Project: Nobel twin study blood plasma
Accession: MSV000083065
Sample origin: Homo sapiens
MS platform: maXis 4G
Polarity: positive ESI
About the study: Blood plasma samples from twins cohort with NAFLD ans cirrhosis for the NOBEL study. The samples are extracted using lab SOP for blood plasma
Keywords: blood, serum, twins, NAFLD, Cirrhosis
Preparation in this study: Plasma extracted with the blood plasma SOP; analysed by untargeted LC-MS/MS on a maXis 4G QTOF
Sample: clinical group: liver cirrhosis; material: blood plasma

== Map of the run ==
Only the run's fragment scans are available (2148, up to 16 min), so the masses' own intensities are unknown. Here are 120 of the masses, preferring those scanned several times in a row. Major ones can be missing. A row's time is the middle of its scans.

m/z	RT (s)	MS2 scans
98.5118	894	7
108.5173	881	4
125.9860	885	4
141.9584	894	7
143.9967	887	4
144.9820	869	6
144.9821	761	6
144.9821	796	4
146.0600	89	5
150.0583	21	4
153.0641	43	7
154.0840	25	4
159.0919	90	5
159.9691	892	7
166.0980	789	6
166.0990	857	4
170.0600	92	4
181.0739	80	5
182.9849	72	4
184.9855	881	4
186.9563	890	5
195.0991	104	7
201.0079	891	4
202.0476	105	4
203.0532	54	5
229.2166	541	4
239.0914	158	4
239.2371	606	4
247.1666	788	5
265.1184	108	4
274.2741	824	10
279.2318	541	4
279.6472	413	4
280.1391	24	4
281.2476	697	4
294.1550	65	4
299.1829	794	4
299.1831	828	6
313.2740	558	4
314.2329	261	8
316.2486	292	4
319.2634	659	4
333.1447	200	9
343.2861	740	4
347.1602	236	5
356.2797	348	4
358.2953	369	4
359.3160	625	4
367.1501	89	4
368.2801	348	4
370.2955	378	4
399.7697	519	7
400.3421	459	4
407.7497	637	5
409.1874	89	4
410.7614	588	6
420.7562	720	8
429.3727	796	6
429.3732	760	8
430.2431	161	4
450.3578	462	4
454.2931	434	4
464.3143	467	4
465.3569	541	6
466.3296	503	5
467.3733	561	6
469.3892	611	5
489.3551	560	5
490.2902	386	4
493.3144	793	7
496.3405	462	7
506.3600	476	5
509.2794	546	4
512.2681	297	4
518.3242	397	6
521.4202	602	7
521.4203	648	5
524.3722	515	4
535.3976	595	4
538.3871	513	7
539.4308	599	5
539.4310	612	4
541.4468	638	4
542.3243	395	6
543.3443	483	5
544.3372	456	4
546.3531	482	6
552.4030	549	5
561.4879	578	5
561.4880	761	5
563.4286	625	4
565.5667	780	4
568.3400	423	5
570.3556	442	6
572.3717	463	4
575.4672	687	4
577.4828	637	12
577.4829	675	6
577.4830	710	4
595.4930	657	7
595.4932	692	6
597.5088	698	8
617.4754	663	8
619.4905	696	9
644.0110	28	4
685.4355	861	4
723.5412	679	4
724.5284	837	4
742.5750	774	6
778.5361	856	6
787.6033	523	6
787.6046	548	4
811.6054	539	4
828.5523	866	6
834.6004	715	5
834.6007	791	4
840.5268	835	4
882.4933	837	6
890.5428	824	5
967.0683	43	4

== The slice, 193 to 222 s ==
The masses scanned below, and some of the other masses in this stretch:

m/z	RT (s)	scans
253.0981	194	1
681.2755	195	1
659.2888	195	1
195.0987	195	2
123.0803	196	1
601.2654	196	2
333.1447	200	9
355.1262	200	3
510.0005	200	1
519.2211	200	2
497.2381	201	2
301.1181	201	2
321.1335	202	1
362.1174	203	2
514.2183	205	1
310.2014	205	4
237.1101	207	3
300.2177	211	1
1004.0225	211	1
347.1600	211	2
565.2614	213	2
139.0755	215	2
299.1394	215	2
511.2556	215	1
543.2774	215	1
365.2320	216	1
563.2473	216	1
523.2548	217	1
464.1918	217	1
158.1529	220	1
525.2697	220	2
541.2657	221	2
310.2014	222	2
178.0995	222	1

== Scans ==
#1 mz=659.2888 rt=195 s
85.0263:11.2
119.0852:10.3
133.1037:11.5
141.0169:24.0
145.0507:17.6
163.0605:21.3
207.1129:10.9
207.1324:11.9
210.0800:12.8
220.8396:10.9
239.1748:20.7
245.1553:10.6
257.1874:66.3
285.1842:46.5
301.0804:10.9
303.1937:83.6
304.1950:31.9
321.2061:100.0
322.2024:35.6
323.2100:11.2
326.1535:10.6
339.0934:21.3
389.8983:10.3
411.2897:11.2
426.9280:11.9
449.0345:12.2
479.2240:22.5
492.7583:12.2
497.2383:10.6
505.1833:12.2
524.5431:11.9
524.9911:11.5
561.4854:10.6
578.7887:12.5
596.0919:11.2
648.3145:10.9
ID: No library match. Formula: undetermined. Losses from the precursor: C6H12O6 to 479.2240. Small ions: 145.0507 C7H5N4+, 119.0852 C9H11+.

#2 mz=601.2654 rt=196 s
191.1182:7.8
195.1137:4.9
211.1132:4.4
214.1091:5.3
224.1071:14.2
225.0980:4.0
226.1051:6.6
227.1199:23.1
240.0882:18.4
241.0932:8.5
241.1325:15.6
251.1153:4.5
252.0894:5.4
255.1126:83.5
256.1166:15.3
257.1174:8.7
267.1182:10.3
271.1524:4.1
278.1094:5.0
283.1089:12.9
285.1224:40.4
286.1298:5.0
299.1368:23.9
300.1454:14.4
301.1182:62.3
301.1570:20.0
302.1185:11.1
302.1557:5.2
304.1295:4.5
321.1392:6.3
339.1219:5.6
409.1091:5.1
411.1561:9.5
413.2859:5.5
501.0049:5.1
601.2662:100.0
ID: Ion C33H37N4O7+, likely [M+H]+ of C33H36N4O7; structure open. Estimated probability 0.93. Likely class: Tetrapyrroles and derivatives.
Assigned peaks: m/z 191.1182 C11H15N2O+ | m/z 224.1071 C15H14NO+ | m/z 225.0980 C9H13N4O3+ | m/z 240.0882 C14H12N2O2+• | m/z 241.1325 C15H17N2O+ | m/z 255.1126 C15H15N2O2+ | m/z 267.1182 C9H19N2O7+ | m/z 285.1224 C16H17N2O3+ | m/z 299.1368 C14H21NO6+• | m/z 300.1454 C17H20N2O3+• | m/z 301.1182 C16H17N2O4+ | m/z 301.1570 C20H19N3+• | m/z 304.1295 C15H18N3O4+ | m/z 339.1219 C20H19O5+ | m/z 411.1561 C22H23N2O6+ | m/z 601.2662 C33H37N4O7+ precursor

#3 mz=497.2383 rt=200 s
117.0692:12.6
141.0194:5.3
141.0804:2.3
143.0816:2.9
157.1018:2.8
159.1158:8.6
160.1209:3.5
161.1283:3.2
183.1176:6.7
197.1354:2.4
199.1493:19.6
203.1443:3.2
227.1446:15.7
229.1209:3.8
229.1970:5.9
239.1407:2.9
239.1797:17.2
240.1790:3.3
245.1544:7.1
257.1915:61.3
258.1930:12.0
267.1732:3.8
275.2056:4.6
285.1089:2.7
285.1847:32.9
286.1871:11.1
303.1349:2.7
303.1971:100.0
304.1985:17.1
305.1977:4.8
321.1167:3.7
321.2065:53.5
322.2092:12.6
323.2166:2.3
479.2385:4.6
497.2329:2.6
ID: The ion is C25H37O10+. A better scan would help confirm this.

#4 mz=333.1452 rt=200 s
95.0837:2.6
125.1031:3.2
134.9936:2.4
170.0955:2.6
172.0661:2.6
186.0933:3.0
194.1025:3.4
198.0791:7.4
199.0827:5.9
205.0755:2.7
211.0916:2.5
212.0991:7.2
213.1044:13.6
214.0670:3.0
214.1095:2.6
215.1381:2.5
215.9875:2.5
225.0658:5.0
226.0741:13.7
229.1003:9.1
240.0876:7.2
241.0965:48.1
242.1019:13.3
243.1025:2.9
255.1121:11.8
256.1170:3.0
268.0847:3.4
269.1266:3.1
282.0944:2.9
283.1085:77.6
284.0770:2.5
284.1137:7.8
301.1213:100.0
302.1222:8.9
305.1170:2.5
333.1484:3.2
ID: Ion C17H21N2O5+, likely [M+H]+ of C17H20N2O5; structure open.

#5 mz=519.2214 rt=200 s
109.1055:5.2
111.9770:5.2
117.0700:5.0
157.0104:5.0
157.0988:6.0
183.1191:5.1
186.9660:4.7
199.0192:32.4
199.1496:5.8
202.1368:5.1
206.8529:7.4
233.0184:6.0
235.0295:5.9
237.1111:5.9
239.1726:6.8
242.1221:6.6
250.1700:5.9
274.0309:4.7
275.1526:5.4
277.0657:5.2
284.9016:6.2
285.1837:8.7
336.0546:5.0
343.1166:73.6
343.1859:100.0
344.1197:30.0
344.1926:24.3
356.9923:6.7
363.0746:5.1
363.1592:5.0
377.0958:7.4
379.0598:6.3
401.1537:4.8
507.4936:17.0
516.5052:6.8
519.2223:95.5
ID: Tentative composition C25H36NaO10+. A better scan would help confirm this.

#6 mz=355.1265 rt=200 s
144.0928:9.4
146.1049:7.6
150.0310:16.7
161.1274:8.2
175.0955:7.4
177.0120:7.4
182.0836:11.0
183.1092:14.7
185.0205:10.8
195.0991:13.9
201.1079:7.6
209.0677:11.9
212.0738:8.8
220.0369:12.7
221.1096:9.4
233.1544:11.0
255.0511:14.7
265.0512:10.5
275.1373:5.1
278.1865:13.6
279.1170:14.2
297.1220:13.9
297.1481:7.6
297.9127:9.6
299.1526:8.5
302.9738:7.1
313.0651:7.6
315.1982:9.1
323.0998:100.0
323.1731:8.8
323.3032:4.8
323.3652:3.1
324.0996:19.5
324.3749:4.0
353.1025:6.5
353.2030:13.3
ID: Elutes with scan 4, and the two masses fit one molecule, C17H20N2O5, as [M+H]+ there and [M+Na]+ here. Going by this scan only: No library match. Formula: undetermined. Losses from the precursor: CH4O to 323.0998, C6H10O4 to 209.0677.

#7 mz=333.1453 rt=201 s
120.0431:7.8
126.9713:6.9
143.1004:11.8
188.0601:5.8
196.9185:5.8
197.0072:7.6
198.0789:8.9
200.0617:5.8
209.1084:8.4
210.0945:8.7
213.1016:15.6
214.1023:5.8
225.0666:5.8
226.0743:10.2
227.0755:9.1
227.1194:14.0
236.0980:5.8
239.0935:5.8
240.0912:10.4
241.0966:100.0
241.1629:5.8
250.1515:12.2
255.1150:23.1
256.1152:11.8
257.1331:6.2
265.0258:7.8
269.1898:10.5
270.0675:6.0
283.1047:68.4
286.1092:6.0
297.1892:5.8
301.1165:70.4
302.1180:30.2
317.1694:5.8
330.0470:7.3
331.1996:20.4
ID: The ion is C17H21N2O5+. A better scan would help confirm this.

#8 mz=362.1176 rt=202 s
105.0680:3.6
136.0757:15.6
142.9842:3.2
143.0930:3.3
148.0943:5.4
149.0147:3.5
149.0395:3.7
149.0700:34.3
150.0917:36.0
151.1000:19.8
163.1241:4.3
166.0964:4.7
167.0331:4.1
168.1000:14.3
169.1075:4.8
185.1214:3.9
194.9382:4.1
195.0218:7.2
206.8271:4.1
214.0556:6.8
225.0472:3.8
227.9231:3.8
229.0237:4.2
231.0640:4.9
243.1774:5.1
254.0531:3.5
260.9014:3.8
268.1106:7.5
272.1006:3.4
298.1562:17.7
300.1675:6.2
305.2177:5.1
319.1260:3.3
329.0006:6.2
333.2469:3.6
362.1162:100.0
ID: Tentatively Omeprazole sulfone, COc1ccc2nc(S(=O)(=O)Cc3ncc(C)c(OC)c3C)[nH]c2c1 (C17H19N3O4S, [M+H]+). Estimated probability 0.56.
Assigned peaks: m/z 136.0757 C8H10NO+ | m/z 149.0700 C8H9N2O+ | m/z 150.0917 C9H12NO+ | m/z 151.1000 C9H13NO+• | m/z 166.0964 C8H12N3O+ | m/z 167.0331 C8H7O4+ | m/z 214.0556 C12H10N2S+• | m/z 225.0472 C13H9N2S+ | m/z 231.0640 C13H11O4+ | m/z 362.1162 C17H20N3O4S+ precursor
Ranked candidates for C17H19N3O4S [M+H]+: Omeprazole sulfone, COc1ccc2nc(S(=O)(=O)Cc3ncc(C)c(OC)c3C)[nH]c2c1, p=56% | 5-hydroxyomeprazole, COc1ccc2nc([S+]([O-])Cc3ncc(CO)c(OC)c3C)[nH]c2c1, p=4% | COc1ccc2nc([S+]([O-])Cc3c(C)c(OC)c(C)c[n+]3[O-])[nH]c2c1, p=4% | none of these, p=36%

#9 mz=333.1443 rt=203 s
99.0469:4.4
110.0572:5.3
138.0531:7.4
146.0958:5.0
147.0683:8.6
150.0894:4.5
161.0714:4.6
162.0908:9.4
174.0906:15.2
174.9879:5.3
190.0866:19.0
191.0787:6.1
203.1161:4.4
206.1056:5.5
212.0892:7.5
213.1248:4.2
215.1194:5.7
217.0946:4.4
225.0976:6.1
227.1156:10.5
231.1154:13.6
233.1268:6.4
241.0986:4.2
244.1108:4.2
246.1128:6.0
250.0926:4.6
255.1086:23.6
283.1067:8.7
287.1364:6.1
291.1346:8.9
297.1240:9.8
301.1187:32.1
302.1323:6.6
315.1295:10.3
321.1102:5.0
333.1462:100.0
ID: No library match. Formula: undetermined. Losses from the precursor: CH4O to 301.1187, 2 H2O to 297.1240. Small ions: 146.0958 C10H12N+.

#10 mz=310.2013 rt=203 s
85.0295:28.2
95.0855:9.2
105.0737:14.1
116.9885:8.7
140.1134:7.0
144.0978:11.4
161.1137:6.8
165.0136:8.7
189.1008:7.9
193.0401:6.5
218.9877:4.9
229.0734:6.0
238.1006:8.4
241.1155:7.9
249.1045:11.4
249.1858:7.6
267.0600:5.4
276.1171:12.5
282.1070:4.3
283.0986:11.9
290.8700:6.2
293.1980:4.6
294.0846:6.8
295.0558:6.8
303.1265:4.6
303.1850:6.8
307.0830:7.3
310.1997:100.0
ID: Tentative composition C17H28NO4+.

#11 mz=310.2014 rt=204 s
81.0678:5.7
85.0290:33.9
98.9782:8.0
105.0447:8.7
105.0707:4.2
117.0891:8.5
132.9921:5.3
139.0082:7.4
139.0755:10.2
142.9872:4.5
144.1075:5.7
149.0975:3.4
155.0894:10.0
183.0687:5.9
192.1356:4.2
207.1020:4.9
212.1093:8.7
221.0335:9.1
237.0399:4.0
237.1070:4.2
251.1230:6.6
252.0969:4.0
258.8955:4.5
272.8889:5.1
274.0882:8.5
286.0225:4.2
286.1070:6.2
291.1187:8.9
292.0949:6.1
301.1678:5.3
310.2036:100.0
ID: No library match. Formula: undetermined. Small ions: 139.0755 C8H11O2+, 105.0447 C6H5N2+.

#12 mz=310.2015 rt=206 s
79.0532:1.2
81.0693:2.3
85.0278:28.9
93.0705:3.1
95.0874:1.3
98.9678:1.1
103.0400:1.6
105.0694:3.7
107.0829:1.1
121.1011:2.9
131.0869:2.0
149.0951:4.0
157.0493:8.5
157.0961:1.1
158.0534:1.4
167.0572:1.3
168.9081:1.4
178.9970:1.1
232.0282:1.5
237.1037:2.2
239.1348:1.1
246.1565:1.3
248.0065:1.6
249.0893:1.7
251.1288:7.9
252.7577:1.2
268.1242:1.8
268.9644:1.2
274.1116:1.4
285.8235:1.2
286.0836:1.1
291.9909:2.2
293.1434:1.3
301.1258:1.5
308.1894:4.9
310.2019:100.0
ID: The ion is C17H28NO4+. Estimated probability 1.00.
Assigned peaks: m/z 79.0532 C6H7+ | m/z 81.0693 C6H9+ | m/z 85.0278 C4H5O2+ | m/z 93.0705 C7H9+ | m/z 105.0694 C8H9+ | m/z 121.1011 C9H13+ | m/z 149.0951 C10H13O+ | m/z 157.0493 C7H9O4+ | m/z 310.2019 C17H28NO4+ precursor

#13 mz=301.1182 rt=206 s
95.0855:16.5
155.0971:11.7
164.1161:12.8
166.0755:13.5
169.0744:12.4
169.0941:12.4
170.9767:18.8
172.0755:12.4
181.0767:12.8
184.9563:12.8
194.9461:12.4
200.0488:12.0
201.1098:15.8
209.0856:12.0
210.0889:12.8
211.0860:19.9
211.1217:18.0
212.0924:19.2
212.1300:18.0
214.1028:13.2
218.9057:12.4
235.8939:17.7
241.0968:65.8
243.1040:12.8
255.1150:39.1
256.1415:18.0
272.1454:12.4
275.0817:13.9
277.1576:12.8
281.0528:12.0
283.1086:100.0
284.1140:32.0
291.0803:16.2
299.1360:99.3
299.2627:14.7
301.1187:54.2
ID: Ion C16H17N2O4+, likely [M+H]+ of C16H16N2O4; structure open.

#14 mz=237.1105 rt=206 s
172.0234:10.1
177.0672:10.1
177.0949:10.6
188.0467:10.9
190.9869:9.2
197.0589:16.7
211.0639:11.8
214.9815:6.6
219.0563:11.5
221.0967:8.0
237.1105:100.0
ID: Tentative composition C11H18NaO4+. A better scan would help confirm this.

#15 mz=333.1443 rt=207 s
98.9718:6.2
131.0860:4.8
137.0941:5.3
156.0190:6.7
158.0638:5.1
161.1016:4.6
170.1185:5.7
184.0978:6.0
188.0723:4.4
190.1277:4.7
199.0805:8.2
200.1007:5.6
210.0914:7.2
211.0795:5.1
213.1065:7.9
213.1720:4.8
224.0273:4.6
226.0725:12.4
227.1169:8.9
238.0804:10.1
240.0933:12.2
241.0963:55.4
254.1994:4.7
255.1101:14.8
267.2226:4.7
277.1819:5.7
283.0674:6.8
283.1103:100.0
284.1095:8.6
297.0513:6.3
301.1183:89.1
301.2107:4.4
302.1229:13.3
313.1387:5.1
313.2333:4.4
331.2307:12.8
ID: Ion C17H21N2O5+, likely [M+H]+ of C17H20N2O5; structure open. A better scan would help confirm this. Estimated probability 0.90.
Assigned peaks: m/z 131.0860 C10H11+ | m/z 210.0914 C14H12NO+ | m/z 226.0725 C13H10N2O2+• | m/z 227.1169 C14H15N2O+ | m/z 241.0963 C14H13N2O2+ (C3H8O3 lost) | m/z 255.1101 C12H17NO5+• | m/z 301.1183 C16H17N2O4+ (CH4O lost)

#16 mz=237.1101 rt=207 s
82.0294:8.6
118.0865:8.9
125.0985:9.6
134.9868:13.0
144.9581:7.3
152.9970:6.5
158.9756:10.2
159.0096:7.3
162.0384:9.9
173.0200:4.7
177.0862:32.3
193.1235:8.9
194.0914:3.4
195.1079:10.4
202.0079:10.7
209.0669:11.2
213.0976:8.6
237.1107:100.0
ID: Tentative composition C11H18NaO4+. A better scan would help confirm this.

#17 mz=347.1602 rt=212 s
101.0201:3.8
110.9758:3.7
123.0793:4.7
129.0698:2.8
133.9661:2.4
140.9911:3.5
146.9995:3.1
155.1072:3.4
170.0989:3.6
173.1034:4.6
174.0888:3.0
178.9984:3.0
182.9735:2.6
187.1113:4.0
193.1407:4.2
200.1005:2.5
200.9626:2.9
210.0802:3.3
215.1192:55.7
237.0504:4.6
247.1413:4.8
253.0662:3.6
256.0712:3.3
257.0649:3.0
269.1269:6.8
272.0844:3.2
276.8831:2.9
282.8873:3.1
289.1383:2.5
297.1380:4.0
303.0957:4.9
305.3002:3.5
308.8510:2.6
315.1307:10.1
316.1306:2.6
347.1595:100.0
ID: Tentative composition C18H23N2O5+. A better scan would help confirm this.

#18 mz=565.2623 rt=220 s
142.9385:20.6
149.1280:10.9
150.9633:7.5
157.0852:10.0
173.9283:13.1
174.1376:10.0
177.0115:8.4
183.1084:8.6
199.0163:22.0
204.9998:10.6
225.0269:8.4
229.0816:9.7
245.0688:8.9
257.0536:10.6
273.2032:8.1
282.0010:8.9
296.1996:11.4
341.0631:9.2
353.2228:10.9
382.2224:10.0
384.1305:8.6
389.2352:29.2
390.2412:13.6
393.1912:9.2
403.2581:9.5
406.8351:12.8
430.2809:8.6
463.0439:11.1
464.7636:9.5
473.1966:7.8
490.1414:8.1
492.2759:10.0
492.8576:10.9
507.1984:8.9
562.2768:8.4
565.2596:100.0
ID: Tentative composition C27H42NaO11+. A better scan would help confirm this.

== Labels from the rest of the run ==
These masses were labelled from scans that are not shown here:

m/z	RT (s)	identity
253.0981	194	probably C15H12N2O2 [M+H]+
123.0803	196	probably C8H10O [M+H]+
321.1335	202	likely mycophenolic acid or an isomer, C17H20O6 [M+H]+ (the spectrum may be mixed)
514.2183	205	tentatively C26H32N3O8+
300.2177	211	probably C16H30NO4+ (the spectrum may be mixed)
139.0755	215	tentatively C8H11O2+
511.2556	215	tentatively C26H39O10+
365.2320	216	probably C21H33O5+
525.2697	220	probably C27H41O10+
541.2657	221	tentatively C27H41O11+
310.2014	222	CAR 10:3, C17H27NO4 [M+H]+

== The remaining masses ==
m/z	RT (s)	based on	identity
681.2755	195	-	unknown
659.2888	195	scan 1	unknown
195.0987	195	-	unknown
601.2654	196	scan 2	probably C33H36N4O7 [M+H]+
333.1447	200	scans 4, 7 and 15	probably C17H20N2O5 [M+H]+
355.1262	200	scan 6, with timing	probably [M+Na]+ of the molecule that gives 333.1447 (C17H20N2O5)
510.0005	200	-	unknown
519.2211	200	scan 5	tentatively C25H36NaO10+
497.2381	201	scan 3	probably C25H37O10+
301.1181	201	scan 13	probably C16H16N2O4 [M+H]+
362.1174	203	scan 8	tentatively Omeprazole sulfone, C17H19N3O4S [M+H]+
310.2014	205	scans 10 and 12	tentatively C17H28NO4+
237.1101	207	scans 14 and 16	tentatively C11H18NaO4+
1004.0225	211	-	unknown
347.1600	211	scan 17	tentatively C18H23N2O5+
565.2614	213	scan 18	tentatively C27H42NaO11+
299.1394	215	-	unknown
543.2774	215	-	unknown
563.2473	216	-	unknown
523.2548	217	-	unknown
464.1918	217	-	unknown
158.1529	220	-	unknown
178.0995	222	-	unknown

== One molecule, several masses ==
- At 200 s, 2 masses probably come from one molecule, C17H20N2O5: 333.1447 [M+H]+ and 355.1262 [M+Na]+.